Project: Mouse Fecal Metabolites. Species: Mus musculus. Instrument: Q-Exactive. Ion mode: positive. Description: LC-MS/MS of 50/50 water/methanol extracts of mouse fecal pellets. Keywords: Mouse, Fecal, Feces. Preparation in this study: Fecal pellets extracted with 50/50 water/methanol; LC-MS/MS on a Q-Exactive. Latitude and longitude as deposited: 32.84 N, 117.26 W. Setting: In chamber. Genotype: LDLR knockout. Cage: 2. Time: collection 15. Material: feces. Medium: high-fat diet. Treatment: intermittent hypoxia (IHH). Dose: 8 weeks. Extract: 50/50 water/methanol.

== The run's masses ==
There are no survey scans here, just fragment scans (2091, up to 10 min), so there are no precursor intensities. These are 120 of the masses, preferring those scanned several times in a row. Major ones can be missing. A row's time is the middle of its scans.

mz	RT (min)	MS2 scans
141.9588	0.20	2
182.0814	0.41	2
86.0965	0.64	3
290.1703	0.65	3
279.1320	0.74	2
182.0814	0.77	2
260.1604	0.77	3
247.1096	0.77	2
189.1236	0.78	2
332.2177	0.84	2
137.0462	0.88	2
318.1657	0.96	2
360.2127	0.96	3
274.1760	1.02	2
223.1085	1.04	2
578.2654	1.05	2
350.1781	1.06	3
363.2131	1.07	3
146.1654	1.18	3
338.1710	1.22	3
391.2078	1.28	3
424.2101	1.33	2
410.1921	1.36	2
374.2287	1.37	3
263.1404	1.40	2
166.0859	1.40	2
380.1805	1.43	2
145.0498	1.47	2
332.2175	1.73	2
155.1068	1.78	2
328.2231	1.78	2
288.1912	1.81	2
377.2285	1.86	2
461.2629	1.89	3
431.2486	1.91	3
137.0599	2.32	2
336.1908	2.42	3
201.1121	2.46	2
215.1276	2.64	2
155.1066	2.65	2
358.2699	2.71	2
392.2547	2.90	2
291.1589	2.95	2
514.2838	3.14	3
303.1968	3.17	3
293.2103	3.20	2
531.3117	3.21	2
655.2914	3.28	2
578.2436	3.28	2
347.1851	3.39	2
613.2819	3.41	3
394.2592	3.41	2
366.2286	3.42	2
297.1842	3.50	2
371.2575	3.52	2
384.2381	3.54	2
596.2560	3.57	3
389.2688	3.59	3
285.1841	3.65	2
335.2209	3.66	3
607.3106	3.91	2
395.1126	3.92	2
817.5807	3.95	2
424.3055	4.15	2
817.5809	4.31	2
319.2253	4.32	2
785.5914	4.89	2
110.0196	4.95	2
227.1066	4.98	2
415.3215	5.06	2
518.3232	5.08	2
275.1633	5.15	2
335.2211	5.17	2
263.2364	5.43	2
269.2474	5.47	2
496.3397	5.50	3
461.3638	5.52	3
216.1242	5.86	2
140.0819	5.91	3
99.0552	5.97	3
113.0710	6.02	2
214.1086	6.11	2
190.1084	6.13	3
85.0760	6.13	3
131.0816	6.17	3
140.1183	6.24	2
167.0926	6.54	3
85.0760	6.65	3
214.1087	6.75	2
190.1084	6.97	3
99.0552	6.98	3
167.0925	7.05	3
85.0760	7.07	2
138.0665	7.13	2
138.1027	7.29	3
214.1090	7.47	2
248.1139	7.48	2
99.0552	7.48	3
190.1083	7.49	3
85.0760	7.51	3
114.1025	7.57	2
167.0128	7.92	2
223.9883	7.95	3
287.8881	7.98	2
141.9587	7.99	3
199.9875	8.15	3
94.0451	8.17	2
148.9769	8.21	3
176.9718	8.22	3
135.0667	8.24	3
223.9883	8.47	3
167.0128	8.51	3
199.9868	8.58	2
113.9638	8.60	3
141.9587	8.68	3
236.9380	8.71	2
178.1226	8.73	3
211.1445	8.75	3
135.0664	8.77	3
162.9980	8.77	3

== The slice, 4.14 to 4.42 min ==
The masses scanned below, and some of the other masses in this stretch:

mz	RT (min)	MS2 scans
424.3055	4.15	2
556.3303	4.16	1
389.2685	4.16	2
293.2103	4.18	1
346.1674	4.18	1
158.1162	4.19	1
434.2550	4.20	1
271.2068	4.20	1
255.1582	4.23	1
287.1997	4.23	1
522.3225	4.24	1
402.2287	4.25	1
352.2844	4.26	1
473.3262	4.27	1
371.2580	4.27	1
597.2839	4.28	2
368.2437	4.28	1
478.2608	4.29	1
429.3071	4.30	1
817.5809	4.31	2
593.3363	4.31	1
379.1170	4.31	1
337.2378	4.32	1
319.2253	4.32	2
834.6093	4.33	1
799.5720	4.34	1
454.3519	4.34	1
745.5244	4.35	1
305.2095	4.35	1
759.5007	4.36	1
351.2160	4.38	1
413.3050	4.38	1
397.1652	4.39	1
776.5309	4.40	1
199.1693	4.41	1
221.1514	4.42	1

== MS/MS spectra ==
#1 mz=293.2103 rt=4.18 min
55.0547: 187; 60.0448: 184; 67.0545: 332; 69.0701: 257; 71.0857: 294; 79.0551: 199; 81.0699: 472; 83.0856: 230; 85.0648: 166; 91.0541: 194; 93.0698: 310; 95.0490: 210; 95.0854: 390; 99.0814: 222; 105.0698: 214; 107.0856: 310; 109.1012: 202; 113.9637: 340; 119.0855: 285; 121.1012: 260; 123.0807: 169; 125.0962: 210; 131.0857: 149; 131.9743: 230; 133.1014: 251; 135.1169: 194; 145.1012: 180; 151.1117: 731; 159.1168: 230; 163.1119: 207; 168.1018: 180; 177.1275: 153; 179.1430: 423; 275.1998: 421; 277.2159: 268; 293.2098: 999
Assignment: Composition C18H29O3+; not identified further. Confidence 1.00.
Fragment ions: 55.0547 = C4H7+ | 67.0545 = C5H7+ | 69.0701 = C5H9+ | 71.0857 = C5H11+ | 79.0551 = C6H7+ | 81.0699 = C6H9+ | 83.0856 = C6H11+ | 85.0648 = C5H9O+ | 91.0541 = C7H7+ | 93.0698 = C7H9+ | 95.0490 = C6H7O+ | 95.0854 = C7H11+ | 99.0814 = C6H11O+ | 105.0698 = C8H9+ | 107.0856 = C8H11+ | 109.1012 = C8H13+ | 119.0855 = C9H11+ | 121.1012 = C9H13+ | 123.0807 = C8H11O+ | 125.0962 = C8H13O+ | 131.0857 = C10H11+ | 133.1014 = C10H13+ | 135.1169 = C10H15+ | 145.1012 = C11H13+ | 151.1117 = C10H15O+ | 159.1168 = C12H15+ | 163.1119 = C11H15O+ | 177.1275 = C12H17O+ | 179.1430 = C12H19O+ | 275.1998 = C18H27O2+ (H2O lost) | 293.2098 = C18H29O3+ precursor

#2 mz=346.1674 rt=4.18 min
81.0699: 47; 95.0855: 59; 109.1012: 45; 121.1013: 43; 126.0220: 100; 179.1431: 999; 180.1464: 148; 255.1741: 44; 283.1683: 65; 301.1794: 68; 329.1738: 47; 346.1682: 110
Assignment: Composition C16H28NO5S+; not identified further. Confidence 0.92.
Fragment ions: 81.0699 = C6H9+ | 95.0855 = C7H11+ | 109.1012 = C8H13+ | 121.1013 = C9H13+ | 126.0220 = C2H8NO3S+ | 179.1431 = C12H19O+ | 346.1682 = C16H28NO5S+ precursor

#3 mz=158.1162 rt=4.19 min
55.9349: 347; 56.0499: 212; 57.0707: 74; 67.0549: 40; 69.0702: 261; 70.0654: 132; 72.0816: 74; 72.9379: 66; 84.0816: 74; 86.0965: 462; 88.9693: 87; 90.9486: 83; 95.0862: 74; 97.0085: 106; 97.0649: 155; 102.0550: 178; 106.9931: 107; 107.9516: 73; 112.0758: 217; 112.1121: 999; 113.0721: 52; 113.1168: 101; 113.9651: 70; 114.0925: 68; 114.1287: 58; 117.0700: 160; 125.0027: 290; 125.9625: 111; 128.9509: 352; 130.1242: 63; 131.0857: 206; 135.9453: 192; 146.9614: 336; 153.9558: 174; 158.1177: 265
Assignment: C8H16NO2+; most likely C8H15NO2 as [M+H]+. No structure assigned. Confidence 0.86.
Fragment ions: 56.0499 = C3H6N+ | 57.0707 = C4H9+ | 67.0549 = C5H7+ (C3H9NO2 lost) | 69.0702 = C5H9+ (C3H7NO2 lost) | 70.0654 = C4H8N+ (C4H8O2 lost) | 72.0816 = C4H10N+ (C4H6O2 lost) | 84.0816 = C5H10N+ (C3H6O2 lost) | 86.0965 = C5H12N+ (C3H4O2 lost) | 95.0862 = C7H11+ (CH5NO2 lost) | 97.0649 = C6H9O+ (C2H7NO lost) | 102.0550 = C4H8NO2+ (C4H8 lost) | 112.0758 = C6H10NO+ (C2H6O lost) | 112.1121 = C7H14N+ (CH2O2 lost) | 114.0925 = C6H12NO+ (C2H4O lost) | 114.1287 = C7H16N+ (CO2 lost) | 158.1177 = C8H16NO2+ precursor

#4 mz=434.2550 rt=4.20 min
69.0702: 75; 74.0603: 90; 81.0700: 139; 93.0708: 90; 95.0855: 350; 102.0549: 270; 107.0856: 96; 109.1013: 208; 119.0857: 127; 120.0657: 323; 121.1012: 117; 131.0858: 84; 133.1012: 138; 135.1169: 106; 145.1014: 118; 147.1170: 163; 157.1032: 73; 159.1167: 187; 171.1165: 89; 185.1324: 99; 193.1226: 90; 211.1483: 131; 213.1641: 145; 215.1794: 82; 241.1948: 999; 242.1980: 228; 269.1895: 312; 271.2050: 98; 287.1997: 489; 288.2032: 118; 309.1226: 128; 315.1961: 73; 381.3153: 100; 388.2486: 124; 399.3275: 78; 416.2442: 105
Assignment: Best ion formula, uncertain: C24H36NO6+. Confidence 0.57.
Fragment ions: 69.0702 = C5H9+ | 74.0603 = C3H8NO+ | 81.0700 = C6H9+ | 93.0708 = C7H9+ | 95.0855 = C7H11+ | 102.0549 = C4H8NO2+ | 107.0856 = C8H11+ | 109.1013 = C8H13+ | 119.0857 = C9H11+ | 120.0657 = C4H10NO3+ | 121.1012 = C9H13+ | 131.0858 = C10H11+ | 133.1012 = C10H13+ | 135.1169 = C10H15+ | 145.1014 = C11H13+ | 147.1170 = C11H15+ | 159.1167 = C12H15+ | 171.1165 = C13H15+ | 185.1324 = C14H17+ | 193.1226 = C12H17O2+ | 211.1483 = C16H19+ | 213.1641 = C16H21+ | 215.1794 = C16H23+ | 241.1948 = C18H25+ | 269.1895 = C19H25O+ | 271.2050 = C19H27O+ | 287.1997 = C19H27O2+ | 315.1961 = C20H27O3+ | 388.2486 = C23H34NO4+ (CH2O2 lost) | 416.2442 = C24H34NO5+ (H2O lost)

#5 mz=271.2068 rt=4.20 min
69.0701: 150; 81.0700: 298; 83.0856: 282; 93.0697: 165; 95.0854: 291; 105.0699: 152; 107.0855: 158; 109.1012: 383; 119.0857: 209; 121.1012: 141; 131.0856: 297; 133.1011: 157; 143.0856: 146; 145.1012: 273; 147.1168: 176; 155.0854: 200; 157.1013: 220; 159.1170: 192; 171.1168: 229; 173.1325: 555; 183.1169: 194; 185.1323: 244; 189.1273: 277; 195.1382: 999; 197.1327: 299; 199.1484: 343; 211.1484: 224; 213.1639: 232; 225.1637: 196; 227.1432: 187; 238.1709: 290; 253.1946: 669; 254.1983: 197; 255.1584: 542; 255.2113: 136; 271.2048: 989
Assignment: Composition C19H27O+; not identified further. Possibly formed in the source. Confidence 0.91.
Fragment ions: 69.0701 = C5H9+ | 81.0700 = C6H9+ | 83.0856 = C6H11+ | 93.0697 = C7H9+ | 95.0854 = C7H11+ | 105.0699 = C8H9+ | 107.0855 = C8H11+ | 109.1012 = C8H13+ | 119.0857 = C9H11+ | 121.1012 = C9H13+ | 131.0856 = C10H11+ | 133.1011 = C10H13+ | 143.0856 = C11H11+ | 145.1012 = C11H13+ | 147.1168 = C11H15+ | 155.0854 = C12H11+ | 157.1013 = C12H13+ | 159.1170 = C12H15+ | 171.1168 = C13H15+ | 173.1325 = C13H17+ (C6H10O lost) | 183.1169 = C14H15+ (C5H12O lost) | 185.1323 = C14H17+ (C5H10O lost) | 189.1273 = C13H17O+ (C6H10 lost) | 197.1327 = C15H17+ (C4H10O lost) | 199.1484 = C15H19+ (C4H8O lost) | 211.1484 = C16H19+ (C3H8O lost) | 213.1639 = C16H21+ (C3H6O lost) | 225.1637 = C17H21+ (C2H6O lost) | 227.1432 = C16H19O+ (C3H8 lost) | 253.1946 = C19H25+ (H2O lost) | 271.2048 = C19H27O+ precursor

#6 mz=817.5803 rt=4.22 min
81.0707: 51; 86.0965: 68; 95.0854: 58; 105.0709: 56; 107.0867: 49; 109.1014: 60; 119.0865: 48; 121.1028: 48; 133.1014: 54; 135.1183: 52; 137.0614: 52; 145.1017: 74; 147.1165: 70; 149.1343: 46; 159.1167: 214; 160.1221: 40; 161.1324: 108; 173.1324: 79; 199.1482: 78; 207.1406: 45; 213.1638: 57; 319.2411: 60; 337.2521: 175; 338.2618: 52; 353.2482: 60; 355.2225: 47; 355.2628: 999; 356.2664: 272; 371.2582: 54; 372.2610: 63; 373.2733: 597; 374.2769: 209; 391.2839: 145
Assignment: Composition C48H81O10+; not identified further. Confidence 1.00.
Fragment ions: 81.0707 = C6H9+ | 95.0854 = C7H11+ | 105.0709 = C8H9+ | 107.0867 = C8H11+ | 109.1014 = C8H13+ | 119.0865 = C9H11+ | 133.1014 = C10H13+ | 145.1017 = C11H13+ | 147.1165 = C11H15+ | 159.1167 = C12H15+ | 161.1324 = C12H17+ | 173.1324 = C13H17+ | 199.1482 = C15H19+ | 213.1638 = C16H21+ | 319.2411 = C24H31+ | 337.2521 = C24H33O+ | 353.2482 = C24H33O2+ | 355.2628 = C24H35O2+ | 371.2582 = C24H35O3+ | 373.2733 = C24H37O3+ | 391.2839 = C24H39O4+

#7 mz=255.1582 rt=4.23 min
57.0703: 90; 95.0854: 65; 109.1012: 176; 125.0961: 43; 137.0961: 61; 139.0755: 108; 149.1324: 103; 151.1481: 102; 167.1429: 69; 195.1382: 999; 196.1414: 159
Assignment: Composition C14H23O4+; not identified further. Confidence 0.99.
Fragment ions: 57.0703 = C4H9+ | 95.0854 = C7H11+ | 109.1012 = C8H13+ | 125.0961 = C8H13O+ | 137.0961 = C9H13O+ | 139.0755 = C8H11O2+ | 149.1324 = C11H17+ | 151.1481 = C11H19+ | 167.1429 = C11H19O+ (C3H4O3 lost) | 195.1382 = C12H19O2+ (C2H4O2 lost)

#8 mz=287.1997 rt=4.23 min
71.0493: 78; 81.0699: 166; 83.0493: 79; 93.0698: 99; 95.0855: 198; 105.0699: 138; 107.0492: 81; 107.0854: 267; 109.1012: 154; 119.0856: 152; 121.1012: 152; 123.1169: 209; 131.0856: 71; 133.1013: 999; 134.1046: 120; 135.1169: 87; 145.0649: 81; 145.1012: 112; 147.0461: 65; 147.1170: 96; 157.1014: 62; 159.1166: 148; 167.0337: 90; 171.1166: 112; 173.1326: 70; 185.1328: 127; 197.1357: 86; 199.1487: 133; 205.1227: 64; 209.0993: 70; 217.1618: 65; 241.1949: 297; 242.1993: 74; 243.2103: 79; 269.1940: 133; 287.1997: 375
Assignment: Composition C19H27O2+; not identified further. Confidence 1.00.
Fragment ions: 71.0493 = C4H7O+ | 81.0699 = C6H9+ | 83.0493 = C5H7O+ | 93.0698 = C7H9+ | 95.0855 = C7H11+ | 105.0699 = C8H9+ | 107.0492 = C7H7O+ | 107.0854 = C8H11+ | 109.1012 = C8H13+ | 119.0856 = C9H11+ | 121.1012 = C9H13+ | 123.1169 = C9H15+ | 131.0856 = C10H11+ | 133.1013 = C10H13+ | 135.1169 = C10H15+ | 145.0649 = C10H9O+ | 145.1012 = C11H13+ | 147.1170 = C11H15+ | 157.1014 = C12H13+ | 159.1166 = C12H15+ | 171.1166 = C13H15+ | 173.1326 = C13H17+ | 185.1328 = C14H17+ | 199.1487 = C15H19+ (C4H8O2 lost) | 205.1227 = C13H17O2+ (C6H10 lost) | 241.1949 = C18H25+ (CH2O2 lost) | 243.2103 = C18H27+ (CO2 lost) | 287.1997 = C19H27O2+ precursor

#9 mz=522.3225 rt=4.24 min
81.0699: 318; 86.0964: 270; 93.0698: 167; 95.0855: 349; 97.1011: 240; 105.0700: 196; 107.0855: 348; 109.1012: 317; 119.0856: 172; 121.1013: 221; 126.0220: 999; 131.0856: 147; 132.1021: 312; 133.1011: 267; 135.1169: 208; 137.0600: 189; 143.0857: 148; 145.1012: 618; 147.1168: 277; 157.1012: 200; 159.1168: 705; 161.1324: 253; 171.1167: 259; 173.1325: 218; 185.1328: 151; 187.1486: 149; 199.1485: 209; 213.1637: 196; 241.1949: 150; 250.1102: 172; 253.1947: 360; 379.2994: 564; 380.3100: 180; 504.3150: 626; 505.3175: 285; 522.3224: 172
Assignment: Composition C29H48NO5S+; not identified further. Confidence 0.97. Likely class: Steroids and steroid derivatives.
Fragment ions: 81.0699 = C6H9+ | 86.0964 = C5H12N+ | 93.0698 = C7H9+ | 95.0855 = C7H11+ | 97.1011 = C7H13+ | 105.0700 = C8H9+ | 107.0855 = C8H11+ | 109.1012 = C8H13+ | 119.0856 = C9H11+ | 121.1013 = C9H13+ | 126.0220 = C2H8NO3S+ | 131.0856 = C10H11+ | 132.1021 = C6H14NO2+ | 133.1011 = C10H13+ | 135.1169 = C10H15+ | 137.0600 = C8H9O2+ | 143.0857 = C11H11+ | 145.1012 = C11H13+ | 147.1168 = C11H15+ | 157.1012 = C12H13+ | 159.1168 = C12H15+ | 161.1324 = C12H17+ | 171.1167 = C13H15+ | 173.1325 = C13H17+ | 185.1328 = C14H17+ | 187.1486 = C14H19+ | 199.1485 = C15H19+ | 213.1637 = C16H21+ | 241.1949 = C18H25+ | 250.1102 = C10H20NO4S+ | 253.1947 = C19H25+ | 379.2994 = C27H39O+ | 504.3150 = C29H46NO4S+ (H2O lost) | 522.3224 = C29H48NO5S+ precursor

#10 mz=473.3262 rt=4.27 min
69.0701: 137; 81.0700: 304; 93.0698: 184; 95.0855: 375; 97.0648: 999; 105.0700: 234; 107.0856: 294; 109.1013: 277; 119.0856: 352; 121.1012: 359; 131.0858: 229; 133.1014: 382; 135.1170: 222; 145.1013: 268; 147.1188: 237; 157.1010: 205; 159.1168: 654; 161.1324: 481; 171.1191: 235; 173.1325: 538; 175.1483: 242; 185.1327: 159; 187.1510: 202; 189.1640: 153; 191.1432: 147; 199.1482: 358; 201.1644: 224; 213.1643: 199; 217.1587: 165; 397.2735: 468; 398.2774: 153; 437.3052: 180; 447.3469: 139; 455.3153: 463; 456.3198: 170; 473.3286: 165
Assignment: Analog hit: Asiatic Acid | CC1CCC2(C(=O)O)CCC3(C)C(=CCC4C5(C)CC(O)C(O)C(C)(CO)C5CCC43C)C2C1C | [M+H-H2O]+ | delta +1.9793 | +O -CH2. Ion formula C29H45O5+. Treat the relationship as a lead only.
Fragment ions: 69.0701 = C5H9+ | 81.0700 = C6H9+ | 93.0698 = C7H9+ | 95.0855 = C7H11+ | 97.0648 = C6H9O+ | 105.0700 = C8H9+ | 107.0856 = C8H11+ | 109.1013 = C8H13+ | 119.0856 = C9H11+ | 121.1012 = C9H13+ | 131.0858 = C10H11+ | 133.1014 = C10H13+ | 135.1170 = C10H15+ | 145.1013 = C11H13+ | 157.1010 = C12H13+ | 159.1168 = C12H15+ | 161.1324 = C12H17+ | 173.1325 = C13H17+ | 175.1483 = C13H19+ | 189.1640 = C14H21+ | 191.1432 = C13H19O+ | 199.1482 = C15H19+ | 201.1644 = C15H21+ | 213.1643 = C16H21+ | 217.1587 = C15H21O+ | 437.3052 = C29H41O3+ (2 H2O lost) | 455.3153 = C29H43O4+ (H2O lost) | 473.3286 = C29H45O5+ precursor

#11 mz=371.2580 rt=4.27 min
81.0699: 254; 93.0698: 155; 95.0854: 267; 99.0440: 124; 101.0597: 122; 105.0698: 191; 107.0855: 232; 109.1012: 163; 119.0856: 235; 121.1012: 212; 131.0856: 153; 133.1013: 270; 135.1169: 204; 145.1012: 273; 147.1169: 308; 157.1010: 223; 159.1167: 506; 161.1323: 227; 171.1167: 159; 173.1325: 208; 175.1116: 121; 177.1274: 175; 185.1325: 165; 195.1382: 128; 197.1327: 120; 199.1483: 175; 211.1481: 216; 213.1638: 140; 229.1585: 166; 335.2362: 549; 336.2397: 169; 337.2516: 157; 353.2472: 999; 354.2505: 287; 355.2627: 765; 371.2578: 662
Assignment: Composition C24H35O3+; not identified further. Confidence 1.00.
Fragment ions: 81.0699 = C6H9+ | 93.0698 = C7H9+ | 95.0854 = C7H11+ | 99.0440 = C5H7O2+ | 101.0597 = C5H9O2+ | 105.0698 = C8H9+ | 107.0855 = C8H11+ | 109.1012 = C8H13+ | 119.0856 = C9H11+ | 121.1012 = C9H13+ | 131.0856 = C10H11+ | 133.1013 = C10H13+ | 135.1169 = C10H15+ | 145.1012 = C11H13+ | 147.1169 = C11H15+ | 157.1010 = C12H13+ | 159.1167 = C12H15+ | 161.1323 = C12H17+ | 171.1167 = C13H15+ | 173.1325 = C13H17+ | 175.1116 = C12H15O+ | 177.1274 = C12H17O+ | 185.1325 = C14H17+ | 195.1382 = C12H19O2+ | 197.1327 = C15H17+ | 199.1483 = C15H19+ | 211.1481 = C16H19+ | 213.1638 = C16H21+ | 229.1585 = C16H21O+ | 335.2362 = C24H31O+ (2 H2O lost) | 353.2472 = C24H33O2+ (H2O lost) | 371.2578 = C24H35O3+ precursor

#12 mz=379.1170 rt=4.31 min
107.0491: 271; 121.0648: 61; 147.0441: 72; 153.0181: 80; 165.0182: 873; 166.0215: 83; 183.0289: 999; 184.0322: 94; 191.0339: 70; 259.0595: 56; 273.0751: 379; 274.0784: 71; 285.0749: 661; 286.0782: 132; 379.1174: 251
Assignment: C22H19O6+; most likely C22H18O6 as [M+H]+. No structure assigned. Confidence 1.00.
Fragment ions: 107.0491 = C7H7O+ | 121.0648 = C8H9O+ | 147.0441 = C9H7O2+ | 153.0181 = C7H5O4+ | 165.0182 = C8H5O4+ | 183.0289 = C8H7O5+ | 191.0339 = C10H7O4+ | 259.0595 = C14H11O5+ | 273.0751 = C15H13O5+ | 285.0749 = C16H13O5+ (C6H6O lost) | 379.1174 = C22H19O6+ precursor
Candidates for C22H18O6 [M+H]+, with the chance of each: Phelligrin A, O=C1CC(c2ccc(O)cc2)Oc2cc(O)c(Cc3ccccc3O)c(O)c21, p=0.13 | O=C1CC(c2ccc(O)cc2)Oc2c(Cc3ccccc3O)c(O)cc(O)c21 (in silico), p=0.04 | not listed, p=0.83

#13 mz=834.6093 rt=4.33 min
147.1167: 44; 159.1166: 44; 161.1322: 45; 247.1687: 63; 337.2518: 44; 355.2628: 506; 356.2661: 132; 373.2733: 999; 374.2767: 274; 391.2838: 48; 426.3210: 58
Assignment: Composition C48H84NO10+; not identified further. Confidence 0.95.
Fragment ions: 147.1167 = C11H15+ | 159.1166 = C12H15+ | 161.1322 = C12H17+ | 247.1687 = C16H23O2+ | 337.2518 = C24H33O+ | 355.2628 = C24H35O2+ | 373.2733 = C24H37O3+ | 391.2838 = C24H39O4+ | 426.3210 = C24H44NO5+

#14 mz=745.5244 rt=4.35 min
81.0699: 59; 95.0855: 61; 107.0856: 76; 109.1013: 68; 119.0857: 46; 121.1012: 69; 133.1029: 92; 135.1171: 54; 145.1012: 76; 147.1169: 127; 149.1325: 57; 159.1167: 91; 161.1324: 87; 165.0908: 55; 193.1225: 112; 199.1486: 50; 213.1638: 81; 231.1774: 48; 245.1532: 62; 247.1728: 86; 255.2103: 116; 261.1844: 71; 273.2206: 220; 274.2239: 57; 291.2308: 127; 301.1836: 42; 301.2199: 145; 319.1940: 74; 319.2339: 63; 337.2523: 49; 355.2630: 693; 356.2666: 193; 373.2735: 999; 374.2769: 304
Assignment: By mass alone: 161.1324 C12H17+, 159.1167 C12H15+, 149.1325 C11H17+, 147.1169 C11H15+, 145.1012 C11H13+, 135.1171 C10H15+, 121.1012 C9H13+, 109.1013 C8H13+, 107.0856 C8H11+, 95.0855 C7H11+, 81.0699 C6H9+.

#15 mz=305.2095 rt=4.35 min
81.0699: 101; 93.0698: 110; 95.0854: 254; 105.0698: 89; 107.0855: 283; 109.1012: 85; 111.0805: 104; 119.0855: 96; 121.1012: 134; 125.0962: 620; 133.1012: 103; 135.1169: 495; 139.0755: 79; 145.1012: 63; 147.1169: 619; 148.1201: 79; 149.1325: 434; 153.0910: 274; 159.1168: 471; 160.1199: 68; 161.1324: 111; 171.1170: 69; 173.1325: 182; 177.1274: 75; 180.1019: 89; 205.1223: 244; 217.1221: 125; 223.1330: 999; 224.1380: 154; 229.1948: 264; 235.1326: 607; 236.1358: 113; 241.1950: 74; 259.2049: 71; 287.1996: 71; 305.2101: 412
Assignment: Composition C19H29O3+; not identified further. Confidence 1.00.
Fragment ions: 81.0699 = C6H9+ | 93.0698 = C7H9+ | 95.0854 = C7H11+ | 105.0698 = C8H9+ | 107.0855 = C8H11+ | 109.1012 = C8H13+ | 111.0805 = C7H11O+ | 119.0855 = C9H11+ | 121.1012 = C9H13+ | 125.0962 = C8H13O+ | 133.1012 = C10H13+ | 135.1169 = C10H15+ | 139.0755 = C8H11O2+ | 145.1012 = C11H13+ | 147.1169 = C11H15+ | 149.1325 = C11H17+ | 153.0910 = C9H13O2+ | 159.1168 = C12H15+ | 161.1324 = C12H17+ | 171.1170 = C13H15+ | 173.1325 = C13H17+ | 177.1274 = C12H17O+ | 205.1223 = C13H17O2+ | 217.1221 = C14H17O2+ (C5H12O lost) | 223.1330 = C13H19O3+ (C6H10 lost) | 229.1948 = C17H25+ (C2H4O3 lost) | 235.1326 = C14H19O3+ (C5H10 lost) | 241.1950 = C18H25+ (CH2O2 + H2O lost) | 259.2049 = C18H27O+ (CH2O2 lost) | 287.1996 = C19H27O2+ (H2O lost) | 305.2101 = C19H29O3+ precursor

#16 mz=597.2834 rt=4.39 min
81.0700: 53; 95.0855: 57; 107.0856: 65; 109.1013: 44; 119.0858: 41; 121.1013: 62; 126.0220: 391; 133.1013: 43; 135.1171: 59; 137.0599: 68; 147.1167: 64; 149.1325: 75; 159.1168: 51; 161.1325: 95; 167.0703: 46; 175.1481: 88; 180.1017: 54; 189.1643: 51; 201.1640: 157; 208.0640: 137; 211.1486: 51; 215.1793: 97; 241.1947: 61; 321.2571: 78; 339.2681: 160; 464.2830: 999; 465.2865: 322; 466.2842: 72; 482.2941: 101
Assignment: Taurochenodeoxycholic acid 3-sulfate, CC(CCC(=O)NCCS(=O)(=O)O)C1CCC2C3C(O)CC4CC(OS(=O)(=O)O)CCC4(C)C3CCC12C or a close isomer (C26H45NO9S2, [M+NH4]+). Confidence 0.90.
Fragment ions: 81.0700 = C6H9+ | 95.0855 = C7H11+ | 107.0856 = C8H11+ | 109.1013 = C8H13+ | 119.0858 = C9H11+ | 121.1013 = C9H13+ | 126.0220 = C2H8NO3S+ | 133.1013 = C10H13+ | 135.1171 = C10H15+ | 137.0599 = C8H9O2+ | 147.1167 = C11H15+ | 149.1325 = C11H17+ | 159.1168 = C12H15+ | 161.1325 = C12H17+ | 167.0703 = C9H11O3+ | 175.1481 = C13H19+ | 180.1017 = C10H14NO2+ | 189.1643 = C14H21+ | 201.1640 = C15H21+ | 208.0640 = C7H14NO4S+ | 211.1486 = C16H19+ | 215.1793 = C16H23+ | 241.1947 = C18H25+ | 339.2681 = C24H35O+ | 466.2842 = C22H44NO7S+ | 482.2941 = C23H48NO5S2+
Candidates for C26H45NO9S2 [M+NH4]+, with the chance of each: Taurochenodeoxycholic acid 3-sulfate, CC(CCC(=O)NCCS(=O)(=O)O)C1CCC2C3C(O)CC4CC(OS(=O)(=O)O)CCC4(C)C3CCC12C, p=0.38 | Taurochenodeoxycholic acid 7-sulfate, CC(CCC(=O)NCCS(=O)(=O)O)C1CCC2C3C(OS(=O)(=O)O)CC4CC(O)CCC4(C)C3CCC12C, p=0.12 | taurodeoxycholic acid 3-sulfate, CC(CCC(=O)NCCS(=O)(=O)O)C1CCC2C3CCC4CC(OS(=O)(=O)O)CCC4(C)C3CC(O)C12C, p=0.09 | not listed, p=0.41

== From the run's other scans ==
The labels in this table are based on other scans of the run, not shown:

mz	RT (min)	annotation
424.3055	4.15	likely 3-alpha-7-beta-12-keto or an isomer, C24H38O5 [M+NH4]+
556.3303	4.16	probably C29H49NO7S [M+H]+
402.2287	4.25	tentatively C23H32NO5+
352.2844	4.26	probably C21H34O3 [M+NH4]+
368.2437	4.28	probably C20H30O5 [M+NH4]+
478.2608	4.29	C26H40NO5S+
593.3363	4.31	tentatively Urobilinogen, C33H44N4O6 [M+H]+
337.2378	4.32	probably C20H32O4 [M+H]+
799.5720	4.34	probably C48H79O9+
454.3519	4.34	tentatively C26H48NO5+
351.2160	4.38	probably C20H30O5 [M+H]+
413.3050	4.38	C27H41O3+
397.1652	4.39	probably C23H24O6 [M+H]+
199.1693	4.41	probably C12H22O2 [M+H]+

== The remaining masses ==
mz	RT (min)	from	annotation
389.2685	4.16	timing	probably [M+H-H2O]+ of the molecule that gives 424.3055 (likely 3-alpha-7-beta-12-keto or an isomer)
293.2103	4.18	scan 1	C18H29O3+
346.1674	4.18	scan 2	C16H28NO5S+
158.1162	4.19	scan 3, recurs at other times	probably C8H15NO2 [M+H]+ (perhaps background, or a peak's tail)
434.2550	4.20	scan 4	tentatively C24H36NO6+
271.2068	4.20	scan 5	probably C19H27O+
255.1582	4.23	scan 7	C14H23O4+
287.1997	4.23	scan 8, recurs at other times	C19H27O2+ (perhaps background, or a peak's tail)
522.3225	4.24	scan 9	C29H48NO5S+
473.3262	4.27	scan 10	C29H45O5+
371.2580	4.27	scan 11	C24H35O3+
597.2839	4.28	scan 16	Taurochenodeoxycholic acid 3-sulfate or an isomer, C26H45NO9S2 [M+NH4]+
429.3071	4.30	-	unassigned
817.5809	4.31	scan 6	C48H81O10+
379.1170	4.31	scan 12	probably C22H18O6 [M+H]+
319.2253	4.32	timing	probably [M+H-H2O]+ of the molecule that gives 337.2378 (C20H32O4)
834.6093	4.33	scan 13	C48H84NO10+
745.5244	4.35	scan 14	unassigned
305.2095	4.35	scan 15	C19H29O3+
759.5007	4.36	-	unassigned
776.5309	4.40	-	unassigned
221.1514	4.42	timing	probably [M+Na]+ of the molecule that gives 199.1693 (C12H22O2)

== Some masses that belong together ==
- At 4.15 min, 2 masses probably come from one molecule, likely 3-alpha-7-beta-12-keto or an isomer (C24H38O5): 424.3055 [M+NH4]+ and 389.2685 [M+H-H2O]+.
- At 4.32 min, 2 masses probably come from one molecule, C20H32O4: 337.2378 [M+H]+ and 319.2253 [M+H-H2O]+.
- At 4.41 min, 2 masses probably come from one molecule, C12H22O2: 199.1693 [M+H]+ and 221.1514 [M+Na]+.